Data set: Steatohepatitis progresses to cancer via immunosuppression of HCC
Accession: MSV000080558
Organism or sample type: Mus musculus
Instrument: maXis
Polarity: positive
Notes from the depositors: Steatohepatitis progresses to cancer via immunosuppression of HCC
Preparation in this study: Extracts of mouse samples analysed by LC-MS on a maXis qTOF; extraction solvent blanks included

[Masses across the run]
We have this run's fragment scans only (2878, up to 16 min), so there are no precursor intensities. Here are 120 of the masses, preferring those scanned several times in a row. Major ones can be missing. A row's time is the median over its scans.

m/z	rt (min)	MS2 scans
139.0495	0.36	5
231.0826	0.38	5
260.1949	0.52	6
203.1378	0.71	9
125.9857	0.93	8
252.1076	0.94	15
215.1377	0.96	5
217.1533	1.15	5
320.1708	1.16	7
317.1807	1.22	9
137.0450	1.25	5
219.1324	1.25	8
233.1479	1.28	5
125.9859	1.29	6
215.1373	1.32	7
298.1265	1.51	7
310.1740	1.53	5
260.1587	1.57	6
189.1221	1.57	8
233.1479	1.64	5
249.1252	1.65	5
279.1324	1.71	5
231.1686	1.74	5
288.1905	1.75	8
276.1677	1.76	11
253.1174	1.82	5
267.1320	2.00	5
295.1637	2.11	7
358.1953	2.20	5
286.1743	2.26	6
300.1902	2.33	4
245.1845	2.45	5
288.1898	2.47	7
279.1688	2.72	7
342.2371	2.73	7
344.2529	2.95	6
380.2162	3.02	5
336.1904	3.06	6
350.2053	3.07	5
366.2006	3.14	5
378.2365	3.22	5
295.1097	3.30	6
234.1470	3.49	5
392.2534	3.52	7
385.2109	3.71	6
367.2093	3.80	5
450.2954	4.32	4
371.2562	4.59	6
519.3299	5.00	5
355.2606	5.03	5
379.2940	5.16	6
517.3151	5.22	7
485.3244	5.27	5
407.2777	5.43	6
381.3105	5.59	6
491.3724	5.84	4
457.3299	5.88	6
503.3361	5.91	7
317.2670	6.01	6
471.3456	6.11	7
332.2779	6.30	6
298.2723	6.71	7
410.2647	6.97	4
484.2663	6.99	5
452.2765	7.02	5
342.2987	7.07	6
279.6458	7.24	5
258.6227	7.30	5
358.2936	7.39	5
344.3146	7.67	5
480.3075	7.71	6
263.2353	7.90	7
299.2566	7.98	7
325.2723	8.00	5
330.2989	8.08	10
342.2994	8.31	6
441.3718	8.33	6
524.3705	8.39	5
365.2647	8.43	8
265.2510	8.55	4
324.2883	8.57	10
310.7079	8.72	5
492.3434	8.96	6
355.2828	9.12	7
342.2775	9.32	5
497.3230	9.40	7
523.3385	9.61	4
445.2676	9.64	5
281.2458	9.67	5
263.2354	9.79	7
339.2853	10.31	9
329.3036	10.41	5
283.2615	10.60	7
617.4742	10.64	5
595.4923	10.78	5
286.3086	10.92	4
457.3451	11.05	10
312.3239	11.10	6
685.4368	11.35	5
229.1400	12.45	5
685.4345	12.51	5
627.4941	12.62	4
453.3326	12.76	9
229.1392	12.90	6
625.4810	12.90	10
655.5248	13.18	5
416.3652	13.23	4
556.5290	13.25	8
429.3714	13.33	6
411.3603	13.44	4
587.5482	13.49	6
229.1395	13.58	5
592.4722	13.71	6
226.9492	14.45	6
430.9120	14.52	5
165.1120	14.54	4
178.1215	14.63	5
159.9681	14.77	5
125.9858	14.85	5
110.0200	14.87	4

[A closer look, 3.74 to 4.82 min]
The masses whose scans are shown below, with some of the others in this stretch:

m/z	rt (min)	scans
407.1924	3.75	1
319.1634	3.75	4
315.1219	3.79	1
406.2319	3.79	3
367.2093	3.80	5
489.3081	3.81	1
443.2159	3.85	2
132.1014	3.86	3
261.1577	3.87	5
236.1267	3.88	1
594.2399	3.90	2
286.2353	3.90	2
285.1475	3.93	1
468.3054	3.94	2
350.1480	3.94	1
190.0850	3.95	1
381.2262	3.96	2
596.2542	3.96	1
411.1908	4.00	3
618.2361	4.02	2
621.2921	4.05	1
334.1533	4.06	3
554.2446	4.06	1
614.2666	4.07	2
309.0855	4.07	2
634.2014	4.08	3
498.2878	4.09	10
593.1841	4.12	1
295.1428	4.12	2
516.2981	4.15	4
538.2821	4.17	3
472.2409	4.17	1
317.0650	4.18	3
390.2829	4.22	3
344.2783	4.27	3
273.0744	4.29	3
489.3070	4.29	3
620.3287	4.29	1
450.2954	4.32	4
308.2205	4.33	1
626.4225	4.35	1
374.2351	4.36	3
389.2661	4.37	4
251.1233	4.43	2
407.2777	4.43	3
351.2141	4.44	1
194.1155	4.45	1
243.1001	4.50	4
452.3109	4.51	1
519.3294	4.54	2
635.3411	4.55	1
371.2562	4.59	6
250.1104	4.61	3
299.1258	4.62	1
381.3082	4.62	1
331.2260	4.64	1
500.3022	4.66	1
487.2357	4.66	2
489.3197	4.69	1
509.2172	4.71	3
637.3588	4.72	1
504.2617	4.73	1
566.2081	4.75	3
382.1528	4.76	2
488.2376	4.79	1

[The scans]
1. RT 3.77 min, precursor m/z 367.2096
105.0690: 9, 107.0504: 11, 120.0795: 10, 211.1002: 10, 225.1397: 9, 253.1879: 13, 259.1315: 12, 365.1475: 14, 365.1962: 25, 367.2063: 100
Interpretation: No formula scored well. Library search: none.

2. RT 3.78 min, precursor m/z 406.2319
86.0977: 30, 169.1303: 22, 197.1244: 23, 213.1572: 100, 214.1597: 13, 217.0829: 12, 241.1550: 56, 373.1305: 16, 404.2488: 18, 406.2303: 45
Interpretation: Ion formula probably C21H32N3O5+.
Peaks:
- 406.2303 C21H32N3O5+ precursor
- 241.1550 C12H21N2O3+ (C9H11NO2 lost)
- 213.1572 C11H21N2O2+ (C10H11NO3 lost)

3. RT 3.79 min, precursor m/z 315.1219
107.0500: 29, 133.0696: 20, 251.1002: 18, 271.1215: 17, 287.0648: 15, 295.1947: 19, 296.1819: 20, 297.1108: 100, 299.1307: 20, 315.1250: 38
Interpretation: Ion formula probably C18H19O5+.

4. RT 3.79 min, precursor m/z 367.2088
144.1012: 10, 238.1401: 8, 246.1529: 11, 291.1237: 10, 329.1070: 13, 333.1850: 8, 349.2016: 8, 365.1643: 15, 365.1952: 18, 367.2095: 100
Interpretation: Ion formula probably C20H31O6+. This scan alone may not settle the call.

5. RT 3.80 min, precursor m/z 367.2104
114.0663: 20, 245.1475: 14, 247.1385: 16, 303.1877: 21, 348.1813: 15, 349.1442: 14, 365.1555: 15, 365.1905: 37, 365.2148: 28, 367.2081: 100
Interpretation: Ion formula probably C20H31O6+.

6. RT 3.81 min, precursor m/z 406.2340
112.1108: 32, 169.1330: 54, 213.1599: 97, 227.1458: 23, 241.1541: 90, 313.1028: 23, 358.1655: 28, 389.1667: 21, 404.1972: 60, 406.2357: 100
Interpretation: By mass alone: 112.1108 C7H14N+. No formula scored well. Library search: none.

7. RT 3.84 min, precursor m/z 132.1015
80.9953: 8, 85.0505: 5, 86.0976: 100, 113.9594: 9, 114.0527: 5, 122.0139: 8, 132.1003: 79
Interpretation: The ion is C6H14NO2+. This scan alone may not settle the call.

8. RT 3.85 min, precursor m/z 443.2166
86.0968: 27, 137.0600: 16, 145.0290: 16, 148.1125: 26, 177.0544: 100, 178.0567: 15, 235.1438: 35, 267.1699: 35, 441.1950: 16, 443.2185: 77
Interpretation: Ion formula probably C24H31N2O6+. This scan alone may not settle the call.
Peaks:
- 443.2185 C24H31N2O6+ precursor
- 267.1699 C14H23N2O3+ (C10H8O3 lost)
- 235.1438 C13H19N2O2+
- 177.0544 C10H9O3+
- 148.1125 C10H14N+
- 145.0290 C9H5O2+
- 137.0600 C8H9O2+
- 86.0968 C5H12N+

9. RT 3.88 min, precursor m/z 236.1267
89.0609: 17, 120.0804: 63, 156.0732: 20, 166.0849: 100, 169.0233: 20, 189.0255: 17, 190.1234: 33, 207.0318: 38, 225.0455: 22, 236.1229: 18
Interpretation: C13H18NO3+; most likely C13H17NO3 as [M+H]+. No structure assigned.

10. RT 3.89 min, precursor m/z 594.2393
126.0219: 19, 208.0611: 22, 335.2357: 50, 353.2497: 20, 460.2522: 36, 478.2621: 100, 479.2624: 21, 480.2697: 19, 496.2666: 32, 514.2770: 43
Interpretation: The ion is C26H44NO10S2+.
Peaks:
- 514.2770 C26H44NO7S+ (SO3 lost)
- 126.0219 C2H8NO3S+

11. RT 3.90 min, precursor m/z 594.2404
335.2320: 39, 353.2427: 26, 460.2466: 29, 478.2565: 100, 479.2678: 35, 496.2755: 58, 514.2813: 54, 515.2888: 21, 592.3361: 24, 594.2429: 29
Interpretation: Ion formula probably C26H44NO10S2+. This scan alone may not settle the call.
Peaks:
- 594.2429 C26H44NO10S2+ precursor
- 514.2813 C26H44NO7S+ (SO3 lost)
- 479.2678 C23H43O8S+ (C3HNO2S lost)
- 353.2427 C24H33O2+
Candidates for C26H43NO10S2 [M+H]+, with the chance of each:
- 0.15 Taurocholenate sulfate, CC(C=CC(=O)NCCS(=O)(=O)O)C1CCC2C3C(O)CC4CC(OS(=O)(=O)O)CCC4(C)C3CC(O)C12C
- 0.13 CC(CCC(=O)NCCS(=O)(=O)O)C1CCC2C3C(O)C=C4CC(OS(=O)(=O)O)CCC4(C)C3CC(O)C12C
- 0.72 something else

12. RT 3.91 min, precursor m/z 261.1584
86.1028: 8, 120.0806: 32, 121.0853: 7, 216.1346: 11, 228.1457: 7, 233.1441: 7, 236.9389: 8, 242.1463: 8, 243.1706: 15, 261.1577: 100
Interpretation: Ion formula probably C15H21N2O2+.

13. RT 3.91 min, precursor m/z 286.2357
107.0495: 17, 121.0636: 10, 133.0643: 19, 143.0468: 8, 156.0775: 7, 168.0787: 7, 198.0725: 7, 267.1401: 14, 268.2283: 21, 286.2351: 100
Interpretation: Ion formula probably C16H32NO3+. This scan alone may not settle the call.

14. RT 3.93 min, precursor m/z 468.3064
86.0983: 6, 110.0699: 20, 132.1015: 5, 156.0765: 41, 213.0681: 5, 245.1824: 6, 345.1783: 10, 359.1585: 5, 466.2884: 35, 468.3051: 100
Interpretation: Ion formula probably C24H42N3O6+. This scan alone may not settle the call.

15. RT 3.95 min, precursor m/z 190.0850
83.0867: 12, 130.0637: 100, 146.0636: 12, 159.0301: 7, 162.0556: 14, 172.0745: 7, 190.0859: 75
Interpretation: Tentatively Indole-3-propionic acid, O=C(O)CCc1c[nH]c2ccccc12 (C11H11NO2, [M+H]+).
Peaks:
- 190.0859 C11H12NO2+ precursor
- 172.0745 C11H10NO+ (H2O lost)
- 130.0637 C9H8N+ (C2H4O2 lost)
Candidates for C11H11NO2 [M+H]+, with the chance of each:
- 0.61 Indole-3-propionic acid, O=C(O)CCc1c[nH]c2ccccc12
- 0.39 something else

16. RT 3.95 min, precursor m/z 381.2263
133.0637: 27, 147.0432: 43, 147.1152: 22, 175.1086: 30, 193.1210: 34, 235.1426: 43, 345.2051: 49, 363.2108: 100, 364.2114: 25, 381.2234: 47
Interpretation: Ion formula probably C21H33O6+.

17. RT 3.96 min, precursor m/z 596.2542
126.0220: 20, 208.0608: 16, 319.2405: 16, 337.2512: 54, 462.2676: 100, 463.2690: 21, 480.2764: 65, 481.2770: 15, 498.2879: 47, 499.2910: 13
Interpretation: [M+H]+ of C26H45NO10S2; a weak lead is 3-Sulfocholyltaurine, CC(CCC(=O)NCCS(=O)(=O)O)C1CCC2C3C(O)CC4CC(OS(=O)(=O)O)CCC4(C)C3CC(O)C12C or something close to it. Likely class: Steroids and steroid derivatives.
Peaks:
- 498.2879 C26H44NO6S+ (H2O4S lost)
- 319.2405 C24H31+
- 208.0608 C10H10NO4+
- 126.0220 C2H8NO3S+
Candidates for C26H45NO10S2 [M+H]+, with the chance of each:
- 0.32 3-Sulfocholyltaurine, CC(CCC(=O)NCCS(=O)(=O)O)C1CCC2C3C(O)CC4CC(OS(=O)(=O)O)CCC4(C)C3CC(O)C12C
- 0.07 CC(CCC(=O)NCCS(=O)(=O)O)C1CCC2C3C(OS(=O)(=O)O)CC4CC(O)CCC4(C)C3CC(O)C12C
- 0.03 CC(CCC(=O)NCCS(=O)(=O)O)C1CCC2C3C(OS(=O)(=O)O)C(O)C4CC(O)CCC4(C)C3CCC12C
- 0.58 something else

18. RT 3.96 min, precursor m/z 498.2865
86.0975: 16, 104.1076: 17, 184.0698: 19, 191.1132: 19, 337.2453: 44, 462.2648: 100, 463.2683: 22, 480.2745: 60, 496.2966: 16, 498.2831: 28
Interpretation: [M+H-H2O]+ of C26H45NO7S; a weak lead is Taurocholic acid, CC(CCC(=O)NCCS(=O)(=O)O)C1CCC2C3C(O)CC4CC(O)CCC4(C)C3CC(O)C12C or something close to it. Likely class: Steroids and steroid derivatives.
Peaks:
- 498.2831 C26H44NO6S+ precursor
- 480.2745 C26H42NO5S+ (H2O lost)
- 462.2648 C26H40NO4S+ (2 H2O lost)
- 104.1076 C5H14NO+

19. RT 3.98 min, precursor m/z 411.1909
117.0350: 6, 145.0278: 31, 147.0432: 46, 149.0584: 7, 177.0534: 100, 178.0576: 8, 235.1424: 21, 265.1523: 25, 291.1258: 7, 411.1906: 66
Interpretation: [M+H]+ of C23H26N2O5, probably COc1cc(C=CC(=O)NCCCCNC(=O)C=Cc2ccc(O)cc2)ccc1O. Likely class: Cinnamic acids and derivatives.
Peaks:
- 411.1906 C23H27N2O5+ precursor
- 265.1523 C14H21N2O3+ (C9H6O2 lost)
- 235.1424 C13H19N2O2+ (C10H8O3 lost)
- 177.0534 C10H9O3+ feruloyl acylium
- 149.0584 C9H9O2+
- 147.0432 C9H7O2+ coumaroyl acylium
- 145.0278 C9H5O2+
Candidates for C23H26N2O5 [M+H]+, with the chance of each:
- 0.72 COc1cc(C=CC(=O)NCCCCNC(=O)C=Cc2ccc(O)cc2)ccc1O
- 0.04 Coumaroyl feruloylputrescine, COc1cc(C=CC(=O)N(CCCCN)C(=O)C=Cc2ccc(O)cc2)ccc1O
- 0.24 something else

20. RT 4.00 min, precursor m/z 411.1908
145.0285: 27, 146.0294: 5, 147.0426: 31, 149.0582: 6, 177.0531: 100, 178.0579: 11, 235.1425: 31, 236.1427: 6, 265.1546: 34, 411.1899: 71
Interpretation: Tentatively COc1cc(C=CC(=O)NCCCCNC(=O)C=Cc2ccc(O)cc2)ccc1O (C23H26N2O5, [M+H]+). Likely class: Cinnamic acids and derivatives.
Peaks:
- 411.1899 C23H27N2O5+ precursor
- 265.1546 C14H21N2O3+ (C9H6O2 lost)
- 236.1427 C17H18N+ (C6H9NO5 lost)
- 235.1425 C13H19N2O2+ (C10H8O3 lost)
- 177.0531 C10H9O3+
- 149.0582 C9H9O2+
- 147.0426 C9H7O2+
- 145.0285 C9H5O2+
Candidates for C23H26N2O5 [M+H]+, with the chance of each:
- 0.70 COc1cc(C=CC(=O)NCCCCNC(=O)C=Cc2ccc(O)cc2)ccc1O
- 0.04 Coumaroyl feruloylputrescine, COc1cc(C=CC(=O)N(CCCCN)C(=O)C=Cc2ccc(O)cc2)ccc1O
- 0.26 something else

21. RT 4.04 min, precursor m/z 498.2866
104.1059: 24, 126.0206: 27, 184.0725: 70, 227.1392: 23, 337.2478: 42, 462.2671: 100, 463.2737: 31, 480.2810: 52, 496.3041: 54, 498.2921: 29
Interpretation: Losses from the precursor: 2 H2O to 462.2671. By mass alone: 104.1059 C5H14NO+. No formula scored well. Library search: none.

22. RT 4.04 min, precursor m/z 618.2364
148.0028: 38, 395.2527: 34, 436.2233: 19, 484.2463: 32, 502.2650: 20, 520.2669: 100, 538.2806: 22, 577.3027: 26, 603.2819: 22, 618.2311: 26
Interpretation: Comes out with scan 17, and together they fit one molecule, C26H45NO10S2, as [M+H]+ there and [M+Na]+ here. So this ion is probably C26H45NNaO10S2+.
Peaks:
- 618.2311 C26H45NNaO10S2+ precursor
- 538.2806 C26H45NNaO7S+ (SO3 lost)
- 520.2669 C26H43NNaO6S+ (H2O4S lost)

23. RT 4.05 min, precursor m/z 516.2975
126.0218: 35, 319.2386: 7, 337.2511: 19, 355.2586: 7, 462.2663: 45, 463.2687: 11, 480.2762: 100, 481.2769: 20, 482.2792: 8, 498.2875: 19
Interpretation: Elutes with scan 18, and together they fit one molecule, C26H45NO7S, as [M+H-H2O]+ there and [M+H]+ here. Going by this scan only: [M+H]+ of C26H45NO7S. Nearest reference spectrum taurohyocholic acid, CC(CCC(=O)NCCS(=O)(=O)O)C1CCC2C3C(O)C(O)C4CC(O)CCC4(C)C3CCC12C; the fit is partial, so an isomer is as likely. The isomer Taurocholic acid (CC(CCC(=O)NCCS(=O)(=O)O)C1CCC2C3C(O)CC4CC(O)CCC4(C)C3CC(O)C12C) fits about as well.
Peaks:
- 498.2875 C26H44NO6S+ (H2O lost)
- 480.2762 C26H42NO5S+ (2 H2O lost)
- 462.2663 C26H40NO4S+ (3 H2O lost)
- 355.2586 C24H35O2+
- 337.2511 C24H33O+
- 319.2386 C24H31+
- 126.0218 C2H8NO3S+

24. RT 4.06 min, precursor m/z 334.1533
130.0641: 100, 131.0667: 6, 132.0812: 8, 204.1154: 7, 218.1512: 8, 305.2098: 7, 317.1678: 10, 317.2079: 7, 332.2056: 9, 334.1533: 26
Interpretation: Ion formula probably C20H20N3O2+.
Peaks:
- 334.1533 C20H20N3O2+ precursor
- 132.0812 C9H10N+
- 130.0641 C9H8N+

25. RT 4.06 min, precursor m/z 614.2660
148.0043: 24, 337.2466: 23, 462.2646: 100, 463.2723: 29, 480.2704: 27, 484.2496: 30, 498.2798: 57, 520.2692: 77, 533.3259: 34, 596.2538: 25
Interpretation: Ion formula probably C26H48NO11S2+. This ion alone may not settle the call.
Peaks:
- 596.2538 C26H46NO10S2+ (H2O lost)
- 463.2723 C23H43O7S+ (C3H5NO4S lost)
- 148.0043 C4H6NO3S+

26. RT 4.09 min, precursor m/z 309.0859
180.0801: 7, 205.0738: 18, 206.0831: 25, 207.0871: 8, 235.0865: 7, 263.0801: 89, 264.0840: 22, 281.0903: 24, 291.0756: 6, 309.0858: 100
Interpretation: [M+H]+ of C17H12N2O4, probably Flazin, O=C(O)c1cc2c([nH]c3ccccc32)c(-c2ccc(CO)o2)n1. Likely class: Harmala alkaloids.
Peaks:
- 309.0858 C17H13N2O4+ precursor
- 291.0756 C17H11N2O3+ (H2O lost)
- 281.0903 C16H13N2O3+ (CO lost)
- 263.0801 C16H11N2O2+ (CH2O2 lost)
- 235.0865 C15H11N2O+ (C2H2O3 lost)
- 205.0738 C14H9N2+ (C3H4O4 lost)
- 180.0801 C13H10N+ (C4H3NO4 lost)
Candidates for C17H12N2O4 [M+H]+, with the chance of each:
- 0.80 Flazin, O=C(O)c1cc2c([nH]c3ccccc32)c(-c2ccc(CO)o2)n1
- 0.20 something else

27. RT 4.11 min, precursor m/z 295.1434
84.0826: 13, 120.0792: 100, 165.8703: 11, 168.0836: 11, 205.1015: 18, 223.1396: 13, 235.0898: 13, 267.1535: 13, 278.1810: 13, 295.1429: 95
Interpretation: C18H19N2O2+; most likely C18H18N2O2 as [M+H]+. No structure assigned.
Peaks:
- 295.1429 C18H19N2O2+ precursor
- 205.1015 C16H13+ (C2H6N2O2 lost)
- 120.0792 C8H10N+ (C10H9NO2 lost)

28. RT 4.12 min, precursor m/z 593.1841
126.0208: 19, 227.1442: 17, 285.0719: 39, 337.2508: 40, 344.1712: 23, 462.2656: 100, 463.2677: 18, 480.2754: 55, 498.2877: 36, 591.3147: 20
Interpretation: Ion formula probably C28H33O14+. Some main peaks are unassigned, so the spectrum may be mixed.

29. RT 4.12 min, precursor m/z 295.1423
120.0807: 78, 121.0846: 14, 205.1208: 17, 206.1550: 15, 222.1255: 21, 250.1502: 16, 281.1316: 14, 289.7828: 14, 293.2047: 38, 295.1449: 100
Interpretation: Ion formula probably C18H19N2O2+. This scan alone may not settle the call.

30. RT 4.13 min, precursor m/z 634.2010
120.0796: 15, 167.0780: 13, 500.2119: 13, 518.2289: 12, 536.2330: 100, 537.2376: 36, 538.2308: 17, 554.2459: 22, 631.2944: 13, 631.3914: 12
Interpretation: Losses from the precursor: SO3 to 554.2459. No formula scored well. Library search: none.

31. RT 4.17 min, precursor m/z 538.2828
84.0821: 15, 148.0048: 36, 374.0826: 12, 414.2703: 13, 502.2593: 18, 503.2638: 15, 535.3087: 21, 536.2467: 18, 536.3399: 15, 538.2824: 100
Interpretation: The ion is C26H45NNaO7S+. This scan alone may not settle the call.

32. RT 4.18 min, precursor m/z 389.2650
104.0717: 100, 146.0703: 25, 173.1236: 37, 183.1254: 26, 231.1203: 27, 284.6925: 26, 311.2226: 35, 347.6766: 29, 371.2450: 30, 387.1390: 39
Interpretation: The ion is C24H37O4+. This scan alone may not settle the call. Some main peaks are unassigned, so the spectrum may be mixed.

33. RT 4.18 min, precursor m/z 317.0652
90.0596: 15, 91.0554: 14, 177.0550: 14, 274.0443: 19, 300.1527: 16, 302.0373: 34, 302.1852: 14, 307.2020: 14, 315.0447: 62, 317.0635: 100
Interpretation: Ion formula probably C16H13O7+. Some main peaks are unassigned, so the spectrum may be mixed.

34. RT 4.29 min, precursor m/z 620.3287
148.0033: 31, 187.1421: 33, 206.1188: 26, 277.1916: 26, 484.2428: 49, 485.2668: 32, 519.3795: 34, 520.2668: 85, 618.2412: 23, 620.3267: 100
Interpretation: No formula scored well. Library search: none.

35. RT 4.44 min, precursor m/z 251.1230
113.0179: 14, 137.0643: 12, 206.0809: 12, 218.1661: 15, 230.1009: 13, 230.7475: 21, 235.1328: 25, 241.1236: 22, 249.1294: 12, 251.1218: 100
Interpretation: Ion formula probably C12H20NaO4+. This scan alone may not settle the call. Some main peaks are unassigned, so the spectrum may be mixed.

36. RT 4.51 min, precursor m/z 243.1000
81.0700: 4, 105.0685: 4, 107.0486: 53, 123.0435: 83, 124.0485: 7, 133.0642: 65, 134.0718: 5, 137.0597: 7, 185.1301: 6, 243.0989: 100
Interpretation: Formula C15H14O3, ion [M+H]+. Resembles Equol (c12cc(O)ccc1CC(c1ccc(O)cc1)CO2) but not peak for peak; possibly an isomer.
Peaks:
- 243.0989 C15H15O3+ precursor
- 137.0597 C8H9O2+ (C7H6O lost)
- 133.0642 C9H9O+ (C6H6O2 lost)
- 123.0435 C7H7O2+ (C8H8O lost)
- 107.0486 C7H7O+ (C8H8O2 lost)
- 105.0685 C8H9+ (C7H6O3 lost)
- 81.0700 C6H9+ (C9H6O3 lost)

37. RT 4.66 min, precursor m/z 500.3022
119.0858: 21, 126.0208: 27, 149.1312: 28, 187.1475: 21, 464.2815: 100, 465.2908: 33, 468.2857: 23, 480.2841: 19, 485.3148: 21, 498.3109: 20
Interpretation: The ion is C26H46NO6S+. Likely class: Steroids and steroid derivatives.
Peaks:
- 464.2815 C26H42NO4S+ (2 H2O lost)
- 187.1475 C14H19+
- 149.1312 C11H17+
- 126.0208 C2H8NO3S+
- 119.0858 C9H11+

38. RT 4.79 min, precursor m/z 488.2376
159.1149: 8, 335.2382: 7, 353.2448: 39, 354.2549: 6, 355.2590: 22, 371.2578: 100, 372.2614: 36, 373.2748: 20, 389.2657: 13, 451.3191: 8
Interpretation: Ion formula probably C24H39O8S+. What was isolated is the M+1 isotope of that ion.

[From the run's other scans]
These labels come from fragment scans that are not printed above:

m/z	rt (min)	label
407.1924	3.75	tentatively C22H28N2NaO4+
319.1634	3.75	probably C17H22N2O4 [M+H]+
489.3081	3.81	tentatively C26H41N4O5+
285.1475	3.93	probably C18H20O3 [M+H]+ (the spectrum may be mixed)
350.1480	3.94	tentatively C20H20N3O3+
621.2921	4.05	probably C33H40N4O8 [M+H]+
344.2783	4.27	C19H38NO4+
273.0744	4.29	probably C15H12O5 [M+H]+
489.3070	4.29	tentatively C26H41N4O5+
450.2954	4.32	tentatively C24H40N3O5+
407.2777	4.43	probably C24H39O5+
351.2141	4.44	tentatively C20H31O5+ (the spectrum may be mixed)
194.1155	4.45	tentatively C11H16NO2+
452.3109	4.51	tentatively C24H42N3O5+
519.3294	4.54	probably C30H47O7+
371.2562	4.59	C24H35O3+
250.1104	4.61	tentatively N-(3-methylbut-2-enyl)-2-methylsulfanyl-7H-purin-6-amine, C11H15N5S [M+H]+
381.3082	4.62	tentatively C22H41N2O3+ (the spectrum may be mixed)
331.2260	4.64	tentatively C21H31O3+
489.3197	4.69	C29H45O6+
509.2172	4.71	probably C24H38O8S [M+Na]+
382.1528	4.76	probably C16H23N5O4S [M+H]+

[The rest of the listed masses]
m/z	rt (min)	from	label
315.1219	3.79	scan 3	tentatively C18H19O5+
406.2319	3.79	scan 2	tentatively C21H32N3O5+
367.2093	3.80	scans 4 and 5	tentatively C20H31O6+
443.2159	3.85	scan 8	tentatively C24H31N2O6+
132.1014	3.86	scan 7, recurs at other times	probably C6H14NO2+ (perhaps background, or a peak's tail)
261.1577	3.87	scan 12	tentatively C15H21N2O2+
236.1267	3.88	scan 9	probably C13H17NO3 [M+H]+
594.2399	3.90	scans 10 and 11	C26H44NO10S2+
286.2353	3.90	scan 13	tentatively C16H32NO3+
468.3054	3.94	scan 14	tentatively C24H42N3O6+
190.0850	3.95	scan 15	tentatively Indole-3-propionic acid, C11H11NO2 [M+H]+
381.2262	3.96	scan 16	tentatively C21H33O6+
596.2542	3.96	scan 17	tentatively 3-Sulfocholyltaurine or an isomer, C26H45NO10S2 [M+H]+
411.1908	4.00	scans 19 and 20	likely COc1cc(C=CC(=O)NCCCCNC(=O)C=Cc2ccc(O)cc2)ccc1O, C23H26N2O5 [M+H]+
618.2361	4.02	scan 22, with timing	probably [M+Na]+ of the molecule that gives 596.2542 (tentatively 3-Sulfocholyltaurine or an isomer)
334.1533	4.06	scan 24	tentatively C20H20N3O2+
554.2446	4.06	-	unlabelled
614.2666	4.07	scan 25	tentatively C26H48NO11S2+
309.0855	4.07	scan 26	likely Flazin, C17H12N2O4 [M+H]+
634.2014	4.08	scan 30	unlabelled
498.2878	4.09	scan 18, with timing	tentatively Taurocholic acid or an isomer, C26H45NO7S [M+H-H2O]+, though it may just be [M+H-H2O]+ of the molecule that gives 516.2981 (tentatively taurohyocholic acid or an isomer)
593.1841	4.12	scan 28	tentatively C28H33O14+ (the spectrum may be mixed)
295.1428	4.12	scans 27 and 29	probably C18H18N2O2 [M+H]+
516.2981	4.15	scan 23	tentatively taurohyocholic acid or an isomer, C26H45NO7S [M+H]+
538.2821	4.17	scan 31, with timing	probably [M+Na]+ of the molecule that gives 516.2981 (tentatively taurohyocholic acid or an isomer)
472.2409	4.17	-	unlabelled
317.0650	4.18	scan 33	tentatively C16H13O7+ (the spectrum may be mixed)
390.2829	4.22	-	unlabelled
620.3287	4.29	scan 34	unlabelled
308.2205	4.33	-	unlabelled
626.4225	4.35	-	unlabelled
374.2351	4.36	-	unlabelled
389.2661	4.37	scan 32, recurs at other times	probably C24H37O4+ (the spectrum may be mixed) (perhaps background, or a peak's tail)
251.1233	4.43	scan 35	tentatively C12H20NaO4+ (the spectrum may be mixed)
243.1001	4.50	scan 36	tentatively Equol or an isomer, C15H14O3 [M+H]+
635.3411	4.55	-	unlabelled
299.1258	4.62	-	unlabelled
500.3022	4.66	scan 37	C26H46NO6S+
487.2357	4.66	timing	probably [M+H]+ of the molecule that gives 509.2172 (C24H38O8S)
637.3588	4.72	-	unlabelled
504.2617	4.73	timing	probably [M+NH4]+ of the molecule that gives 509.2172 (C24H38O8S)
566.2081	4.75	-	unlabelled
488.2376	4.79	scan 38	perhaps an isotope peak of C24H39O8S+

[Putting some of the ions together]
- At 3.96 min, 2 masses probably come from one molecule, tentatively 3-Sulfocholyltaurine or an isomer (C26H45NO10S2): 596.2542 [M+H]+ and 618.2361 [M+Na]+.
- At 4.15 min, 2 masses probably come from one molecule, tentatively taurohyocholic acid or an isomer (C26H45NO7S): 516.2981 [M+H]+ and 538.2821 [M+Na]+.
- At 4.71 min, 3 masses probably come from one molecule, C24H38O8S: 509.2172 [M+Na]+, 487.2357 [M+H]+ and 504.2617 [M+NH4]+.